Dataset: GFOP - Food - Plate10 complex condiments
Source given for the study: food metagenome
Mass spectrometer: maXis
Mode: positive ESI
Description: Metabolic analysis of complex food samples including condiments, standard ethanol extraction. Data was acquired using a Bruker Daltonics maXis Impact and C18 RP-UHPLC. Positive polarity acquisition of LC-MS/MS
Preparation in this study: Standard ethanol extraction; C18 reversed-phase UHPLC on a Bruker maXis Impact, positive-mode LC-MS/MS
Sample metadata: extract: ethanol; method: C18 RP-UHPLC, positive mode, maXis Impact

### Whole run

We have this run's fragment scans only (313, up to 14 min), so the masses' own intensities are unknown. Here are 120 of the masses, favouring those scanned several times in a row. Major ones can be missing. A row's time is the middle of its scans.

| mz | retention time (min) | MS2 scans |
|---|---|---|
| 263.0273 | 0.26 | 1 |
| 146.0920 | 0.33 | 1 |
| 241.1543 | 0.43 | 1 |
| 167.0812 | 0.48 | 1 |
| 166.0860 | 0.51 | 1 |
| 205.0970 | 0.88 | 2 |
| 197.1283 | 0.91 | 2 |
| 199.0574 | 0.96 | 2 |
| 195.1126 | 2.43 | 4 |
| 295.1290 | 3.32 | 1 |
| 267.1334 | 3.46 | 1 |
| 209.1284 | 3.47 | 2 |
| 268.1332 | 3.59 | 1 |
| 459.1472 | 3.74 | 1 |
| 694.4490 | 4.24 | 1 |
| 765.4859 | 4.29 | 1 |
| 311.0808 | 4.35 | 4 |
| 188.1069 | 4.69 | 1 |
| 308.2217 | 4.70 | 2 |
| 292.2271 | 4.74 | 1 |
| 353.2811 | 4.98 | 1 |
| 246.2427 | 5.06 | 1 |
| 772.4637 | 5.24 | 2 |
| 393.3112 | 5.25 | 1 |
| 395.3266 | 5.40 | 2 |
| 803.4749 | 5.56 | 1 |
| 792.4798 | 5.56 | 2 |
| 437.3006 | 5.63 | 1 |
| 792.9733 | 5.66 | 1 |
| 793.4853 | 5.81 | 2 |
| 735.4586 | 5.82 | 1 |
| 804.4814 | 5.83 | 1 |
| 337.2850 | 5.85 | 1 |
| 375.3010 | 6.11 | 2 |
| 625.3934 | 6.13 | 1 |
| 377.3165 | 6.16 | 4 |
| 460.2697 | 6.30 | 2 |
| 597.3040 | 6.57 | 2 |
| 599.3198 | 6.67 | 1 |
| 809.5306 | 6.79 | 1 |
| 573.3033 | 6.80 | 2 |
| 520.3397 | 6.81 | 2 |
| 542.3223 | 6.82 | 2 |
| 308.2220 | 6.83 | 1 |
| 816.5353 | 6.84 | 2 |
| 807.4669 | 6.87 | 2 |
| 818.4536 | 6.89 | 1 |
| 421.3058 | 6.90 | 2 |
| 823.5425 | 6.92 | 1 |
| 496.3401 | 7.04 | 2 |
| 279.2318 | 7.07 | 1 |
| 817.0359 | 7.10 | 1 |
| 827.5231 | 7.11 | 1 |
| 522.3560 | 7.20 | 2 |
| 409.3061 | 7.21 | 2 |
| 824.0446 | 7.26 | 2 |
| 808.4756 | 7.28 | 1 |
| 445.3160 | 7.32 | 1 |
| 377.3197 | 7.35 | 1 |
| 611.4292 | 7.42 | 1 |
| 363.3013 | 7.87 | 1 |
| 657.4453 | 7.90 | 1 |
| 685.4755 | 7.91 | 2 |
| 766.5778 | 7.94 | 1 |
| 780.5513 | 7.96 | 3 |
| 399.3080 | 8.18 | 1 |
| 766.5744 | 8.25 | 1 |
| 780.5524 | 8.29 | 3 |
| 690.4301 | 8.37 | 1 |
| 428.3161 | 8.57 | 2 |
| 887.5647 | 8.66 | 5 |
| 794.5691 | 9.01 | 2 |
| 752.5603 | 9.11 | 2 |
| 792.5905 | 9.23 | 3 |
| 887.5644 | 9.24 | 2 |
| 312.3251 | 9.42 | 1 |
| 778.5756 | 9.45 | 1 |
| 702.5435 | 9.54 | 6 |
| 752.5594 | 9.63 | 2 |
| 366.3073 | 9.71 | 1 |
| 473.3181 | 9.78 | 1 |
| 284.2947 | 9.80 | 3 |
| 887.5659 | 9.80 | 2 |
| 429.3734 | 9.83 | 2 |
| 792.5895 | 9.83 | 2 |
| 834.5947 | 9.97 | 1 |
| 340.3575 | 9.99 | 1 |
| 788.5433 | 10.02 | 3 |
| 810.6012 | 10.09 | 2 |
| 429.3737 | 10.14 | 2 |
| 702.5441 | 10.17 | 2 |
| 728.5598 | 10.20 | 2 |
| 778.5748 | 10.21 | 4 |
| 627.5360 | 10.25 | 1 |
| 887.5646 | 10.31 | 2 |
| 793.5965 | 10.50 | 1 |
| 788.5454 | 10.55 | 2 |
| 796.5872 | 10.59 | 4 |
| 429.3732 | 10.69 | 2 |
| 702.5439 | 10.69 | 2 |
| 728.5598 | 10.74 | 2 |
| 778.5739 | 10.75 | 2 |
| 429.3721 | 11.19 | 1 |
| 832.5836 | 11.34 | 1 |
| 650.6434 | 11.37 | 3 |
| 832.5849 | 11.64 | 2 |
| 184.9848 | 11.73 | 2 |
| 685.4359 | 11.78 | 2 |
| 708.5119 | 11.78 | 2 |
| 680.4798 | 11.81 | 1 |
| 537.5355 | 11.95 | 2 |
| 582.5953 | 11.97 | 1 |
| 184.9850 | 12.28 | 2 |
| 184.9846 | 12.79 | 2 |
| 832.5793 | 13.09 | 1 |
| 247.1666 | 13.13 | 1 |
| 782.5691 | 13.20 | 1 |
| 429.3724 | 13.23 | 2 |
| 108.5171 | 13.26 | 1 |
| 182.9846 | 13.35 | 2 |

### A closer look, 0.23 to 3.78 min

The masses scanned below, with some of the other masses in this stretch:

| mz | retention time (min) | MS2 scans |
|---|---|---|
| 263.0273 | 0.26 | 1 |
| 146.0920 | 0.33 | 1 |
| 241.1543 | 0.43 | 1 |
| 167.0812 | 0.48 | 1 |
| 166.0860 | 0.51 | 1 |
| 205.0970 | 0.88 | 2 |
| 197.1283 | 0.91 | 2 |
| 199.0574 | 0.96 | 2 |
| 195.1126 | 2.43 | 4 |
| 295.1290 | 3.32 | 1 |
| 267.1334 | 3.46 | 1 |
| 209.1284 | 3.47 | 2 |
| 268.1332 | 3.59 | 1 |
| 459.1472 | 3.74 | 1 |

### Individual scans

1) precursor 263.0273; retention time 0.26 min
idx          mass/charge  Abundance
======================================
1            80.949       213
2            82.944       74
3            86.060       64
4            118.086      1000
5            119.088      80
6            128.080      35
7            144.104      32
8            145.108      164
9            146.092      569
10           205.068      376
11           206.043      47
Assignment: Formula: undetermined. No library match.

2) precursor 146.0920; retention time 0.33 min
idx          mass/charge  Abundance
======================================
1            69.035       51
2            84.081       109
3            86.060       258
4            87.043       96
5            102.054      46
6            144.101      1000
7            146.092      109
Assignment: C5H12N3O2+; most likely C5H11N3O2 as [M+H]+. No structure assigned. Some main peaks are unassigned, so the spectrum may be mixed.

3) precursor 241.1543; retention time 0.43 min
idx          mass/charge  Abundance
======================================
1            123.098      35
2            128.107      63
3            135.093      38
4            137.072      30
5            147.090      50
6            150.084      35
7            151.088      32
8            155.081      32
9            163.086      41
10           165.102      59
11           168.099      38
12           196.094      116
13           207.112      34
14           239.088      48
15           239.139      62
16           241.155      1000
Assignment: Ion formula probably C12H21N2O3+. The call may need more than this one scan.

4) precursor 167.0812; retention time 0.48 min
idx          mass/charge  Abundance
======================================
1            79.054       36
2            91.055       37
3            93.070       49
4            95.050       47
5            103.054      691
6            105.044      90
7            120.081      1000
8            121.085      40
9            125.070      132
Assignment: Ion formula probably C8H11N2O2+.

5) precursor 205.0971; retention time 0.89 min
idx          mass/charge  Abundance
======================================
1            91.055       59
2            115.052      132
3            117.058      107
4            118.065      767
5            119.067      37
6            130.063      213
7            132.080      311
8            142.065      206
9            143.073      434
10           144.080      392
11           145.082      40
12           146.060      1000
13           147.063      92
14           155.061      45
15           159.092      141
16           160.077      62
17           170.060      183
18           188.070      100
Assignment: Tryptophan, C11H12N2O2, [M+H]+, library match (level 2). SMILES NC(Cc1c[nH]c2ccccc12)C(=O)O.
Peaks:
188.070: C11H10NO2+ (loss of NH3)
170.060: C11H8NO+ (loss of H2O + NH3)
159.092: C10H11N2+ tryptophan immonium
146.060: C9H8NO+ (loss of C2H5NO)
144.080: C10H10N+ (loss of CH3NO2)
143.073: C10H9N+•
142.065: C10H8N+ (loss of CH5NO2)
132.080: C9H10N+ (*Cc1c[nH]c2ccccc12)
118.065: C8H8N+ (*c1c[nH]c2ccccc12)
117.058: C8H7N+•
91.055: C7H7+ (loss of C4H6N2O2)

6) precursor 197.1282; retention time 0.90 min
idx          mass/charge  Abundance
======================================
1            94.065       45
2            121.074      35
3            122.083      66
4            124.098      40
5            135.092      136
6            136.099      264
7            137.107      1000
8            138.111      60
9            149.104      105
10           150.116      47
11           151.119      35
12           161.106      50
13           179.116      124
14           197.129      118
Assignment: The ion is C10H17N2O2+. Estimated probability 1.00.
Peaks:
197.129: precursor
161.106: C10H13N2+ (loss of 2 H2O)
137.107: C8H13N2+ (loss of C2H4O2)
136.099: C8H12N2+•
135.092: C8H11N2+ (loss of C2H6O2)
94.065: C6H8N+ (loss of C4H9NO2)

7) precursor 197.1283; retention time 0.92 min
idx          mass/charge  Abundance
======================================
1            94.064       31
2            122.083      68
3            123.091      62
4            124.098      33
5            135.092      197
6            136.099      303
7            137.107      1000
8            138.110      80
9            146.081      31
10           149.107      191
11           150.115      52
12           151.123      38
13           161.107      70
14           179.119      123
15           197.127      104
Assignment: The ion is C10H17N2O2+. Estimated probability 1.00.
Peaks:
197.127: precursor
161.107: C10H13N2+ (loss of 2 H2O)
149.107: C9H13N2+ (loss of CH4O2)
137.107: C8H13N2+ (loss of C2H4O2)
136.099: C8H12N2+•
135.092: C8H11N2+ (loss of C2H6O2)
123.091: C7H11N2+ (loss of C3H6O2)

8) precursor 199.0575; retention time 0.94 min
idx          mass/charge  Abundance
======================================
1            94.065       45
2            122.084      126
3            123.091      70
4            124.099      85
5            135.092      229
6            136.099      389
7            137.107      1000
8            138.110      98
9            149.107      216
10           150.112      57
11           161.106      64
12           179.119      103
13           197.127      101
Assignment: Formula: undetermined. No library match.

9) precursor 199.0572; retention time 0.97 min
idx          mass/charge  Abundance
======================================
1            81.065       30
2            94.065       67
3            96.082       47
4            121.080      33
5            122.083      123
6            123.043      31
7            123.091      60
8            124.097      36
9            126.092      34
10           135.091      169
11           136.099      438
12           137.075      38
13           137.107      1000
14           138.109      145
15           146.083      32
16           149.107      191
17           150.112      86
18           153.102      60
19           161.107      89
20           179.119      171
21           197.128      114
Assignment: Formula: undetermined. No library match.

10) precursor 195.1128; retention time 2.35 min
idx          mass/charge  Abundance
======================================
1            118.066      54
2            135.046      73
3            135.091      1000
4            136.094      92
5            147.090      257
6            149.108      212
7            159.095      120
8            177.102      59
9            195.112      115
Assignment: Ion formula probably C10H15N2O2+. The call may need more than this one scan. Estimated probability 0.76.
Peaks:
195.112: precursor
177.102: C10H13N2O+ (loss of H2O)
135.091: C8H11N2+ (loss of C2H4O2)
118.066: C8H8N+ (loss of C2H7NO2)

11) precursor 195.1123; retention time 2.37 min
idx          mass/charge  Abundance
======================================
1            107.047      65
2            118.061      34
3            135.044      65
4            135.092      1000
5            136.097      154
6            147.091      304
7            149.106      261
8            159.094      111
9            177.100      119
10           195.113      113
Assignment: C10H15N2O2+; most likely C10H14N2O2 as [M+H]+. No structure assigned. Estimated probability 0.89.
Peaks:
195.113: precursor
149.106: C9H13N2+ (loss of CH2O2)
147.091: C9H11N2+ (loss of CH4O2)
135.092: C8H11N2+ (loss of C2H4O2)
135.044: C8H7O2+ (loss of C2H8N2)

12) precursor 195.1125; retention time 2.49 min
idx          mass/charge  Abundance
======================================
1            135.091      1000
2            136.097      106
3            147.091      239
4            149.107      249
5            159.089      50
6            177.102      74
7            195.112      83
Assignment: C10H15N2O2+; most likely C10H14N2O2 as [M+H]+. No structure assigned. Estimated probability 0.89.
Peaks:
195.112: precursor
177.102: C10H13N2O+ (loss of H2O)
149.107: C9H13N2+ (loss of CH2O2)
147.091: C9H11N2+ (loss of CH4O2)
135.091: C8H11N2+ (loss of C2H4O2)

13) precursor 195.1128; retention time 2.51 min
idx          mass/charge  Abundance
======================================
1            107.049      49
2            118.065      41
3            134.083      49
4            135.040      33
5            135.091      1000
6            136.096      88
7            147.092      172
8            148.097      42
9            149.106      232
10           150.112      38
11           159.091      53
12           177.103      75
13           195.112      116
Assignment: C10H15N2O2+; most likely C10H14N2O2 as [M+H]+. No structure assigned. Estimated probability 0.88.
Peaks:
195.112: precursor
177.103: C10H13N2O+ (loss of H2O)
159.091: C10H11N2+ (loss of 2 H2O)
149.106: C9H13N2+ (loss of CH2O2)
147.092: C9H11N2+ (loss of CH4O2)
135.091: C8H11N2+ (loss of C2H4O2)
118.065: C8H8N+ (loss of C2H7NO2)
107.049: C7H7O+ (loss of C3H8N2O)

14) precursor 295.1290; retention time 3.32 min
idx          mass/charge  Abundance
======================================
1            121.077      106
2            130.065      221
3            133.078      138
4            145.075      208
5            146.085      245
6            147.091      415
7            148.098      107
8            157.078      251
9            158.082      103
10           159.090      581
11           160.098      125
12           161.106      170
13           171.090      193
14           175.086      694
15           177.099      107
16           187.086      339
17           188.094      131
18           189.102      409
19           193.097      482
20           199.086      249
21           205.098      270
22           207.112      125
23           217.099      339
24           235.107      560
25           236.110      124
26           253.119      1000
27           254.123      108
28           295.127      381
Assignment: C14H19N2O5+; most likely C14H18N2O5 as [M+H]+. No structure assigned. Estimated probability 0.96.
Peaks:
295.127: precursor
253.119: C12H17N2O4+ (loss of C2H2O)
235.107: C12H15N2O3+ (loss of C2H4O2)
207.112: C11H15N2O2+ (loss of C3H4O3)
205.098: C11H13N2O2+ (loss of C3H6O3)
199.086: C12H11N2O+
193.097: C10H13N2O2+ (loss of C4H6O3)
189.102: C11H13N2O+ (loss of C3H6O4)
188.094: C11H12N2O+•
187.086: C11H11N2O+ (loss of C3H8O4)
175.086: C10H11N2O+ (loss of C4H8O4)
161.106: C10H13N2+ (loss of C4H6O5)
160.098: C10H12N2+•
148.098: C9H12N2+•
147.091: C9H11N2+ (loss of C5H8O5)
146.085: C9H10N2+•
145.075: C9H9N2+ (loss of C5H10O5)
130.065: C9H8N+ (loss of C5H11NO5)

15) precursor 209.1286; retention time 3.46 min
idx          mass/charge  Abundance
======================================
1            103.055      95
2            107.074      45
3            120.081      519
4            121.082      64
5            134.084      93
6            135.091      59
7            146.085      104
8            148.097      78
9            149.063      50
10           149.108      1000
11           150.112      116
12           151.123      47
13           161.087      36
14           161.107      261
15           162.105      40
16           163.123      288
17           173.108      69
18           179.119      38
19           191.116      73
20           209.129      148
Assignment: The ion is C11H17N2O2+. Estimated probability 1.00.
Peaks:
209.129: precursor
173.108: C11H13N2+ (loss of 2 H2O)
163.123: C10H15N2+ (loss of CH2O2)
161.107: C10H13N2+ (loss of CH4O2)
151.123: C9H15N2+ (loss of C2H2O2)
149.108: C9H13N2+ (loss of C2H4O2)
146.085: C9H10N2+•
135.091: C8H11N2+ (loss of C3H6O2)
120.081: C8H10N+ (loss of C3H7NO2)
103.055: C8H7+ (loss of C3H10N2O2)

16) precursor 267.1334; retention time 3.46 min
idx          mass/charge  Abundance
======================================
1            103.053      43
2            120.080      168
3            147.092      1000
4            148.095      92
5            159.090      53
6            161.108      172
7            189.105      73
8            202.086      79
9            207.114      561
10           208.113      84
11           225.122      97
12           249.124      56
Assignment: C13H19N2O4+; most likely C13H18N2O4 as [M+H]+. No structure assigned. Estimated probability 0.78.
Peaks:
249.124: C13H17N2O3+ (loss of H2O)
225.122: C11H17N2O3+ (loss of C2H2O)
207.114: C11H15N2O2+ (loss of C2H4O2)
202.086: C12H12NO2+
161.108: C10H13N2+ (loss of C3H6O4)
147.092: C9H11N2+ (loss of C4H8O4)
120.080: C8H10N+ (loss of C5H9NO4)

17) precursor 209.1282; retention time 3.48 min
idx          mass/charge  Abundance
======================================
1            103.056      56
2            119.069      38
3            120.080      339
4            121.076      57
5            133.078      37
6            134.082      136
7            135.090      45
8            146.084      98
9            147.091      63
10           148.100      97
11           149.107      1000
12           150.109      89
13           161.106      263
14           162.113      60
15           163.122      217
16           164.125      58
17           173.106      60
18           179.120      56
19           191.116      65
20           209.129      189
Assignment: The ion is C11H17N2O2+. Estimated probability 1.00.
Peaks:
209.129: precursor
191.116: C11H15N2O+ (loss of H2O)
173.106: C11H13N2+ (loss of 2 H2O)
163.122: C10H15N2+ (loss of CH2O2)
161.106: C10H13N2+ (loss of CH4O2)
149.107: C9H13N2+ (loss of C2H4O2)
147.091: C9H11N2+ (loss of C2H6O2)
121.076: C7H9N2+ (loss of C4H8O2)
120.080: C8H10N+ (loss of C3H7NO2)

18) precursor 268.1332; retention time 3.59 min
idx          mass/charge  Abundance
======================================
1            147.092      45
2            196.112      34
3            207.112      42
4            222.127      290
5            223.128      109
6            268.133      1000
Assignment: C17H18NO2+; most likely C17H17NO2 as [M+H]+. No structure assigned. Estimated probability 0.74.
Peaks:
268.133: precursor
222.127: C16H16N+ (loss of CH2O2)
196.112: C14H14N+ (loss of C3H4O2)

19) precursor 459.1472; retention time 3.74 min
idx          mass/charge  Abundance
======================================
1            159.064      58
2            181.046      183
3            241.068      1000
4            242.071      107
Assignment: The ion is C18H28NaO12+. Estimated probability 0.96.
Peaks:
241.068: C9H14NaO6+
181.046: C7H10NaO4+
159.064: C7H11O4+

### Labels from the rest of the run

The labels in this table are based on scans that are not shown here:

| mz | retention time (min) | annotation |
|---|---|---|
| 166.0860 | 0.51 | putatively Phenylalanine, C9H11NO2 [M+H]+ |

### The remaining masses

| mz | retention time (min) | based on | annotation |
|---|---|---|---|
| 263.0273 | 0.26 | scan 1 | unknown |
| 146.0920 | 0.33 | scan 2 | probably C5H11N3O2 [M+H]+ (the spectrum may be mixed) |
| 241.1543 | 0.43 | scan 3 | tentatively C12H21N2O3+ |
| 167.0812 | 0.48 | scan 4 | tentatively C8H11N2O2+ |
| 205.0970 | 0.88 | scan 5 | putatively Tryptophan, C11H12N2O2 [M+H]+ |
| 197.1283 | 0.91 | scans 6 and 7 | C10H17N2O2+ |
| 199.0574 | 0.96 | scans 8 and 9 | unknown |
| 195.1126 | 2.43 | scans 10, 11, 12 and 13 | probably C10H14N2O2 [M+H]+ |
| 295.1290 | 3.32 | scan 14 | probably C14H18N2O5 [M+H]+ |
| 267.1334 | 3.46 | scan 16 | probably C13H18N2O4 [M+H]+ |
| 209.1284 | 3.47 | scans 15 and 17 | C11H17N2O2+ |
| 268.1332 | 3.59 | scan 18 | probably C17H17NO2 [M+H]+ |
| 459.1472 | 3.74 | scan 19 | C18H28NaO12+ |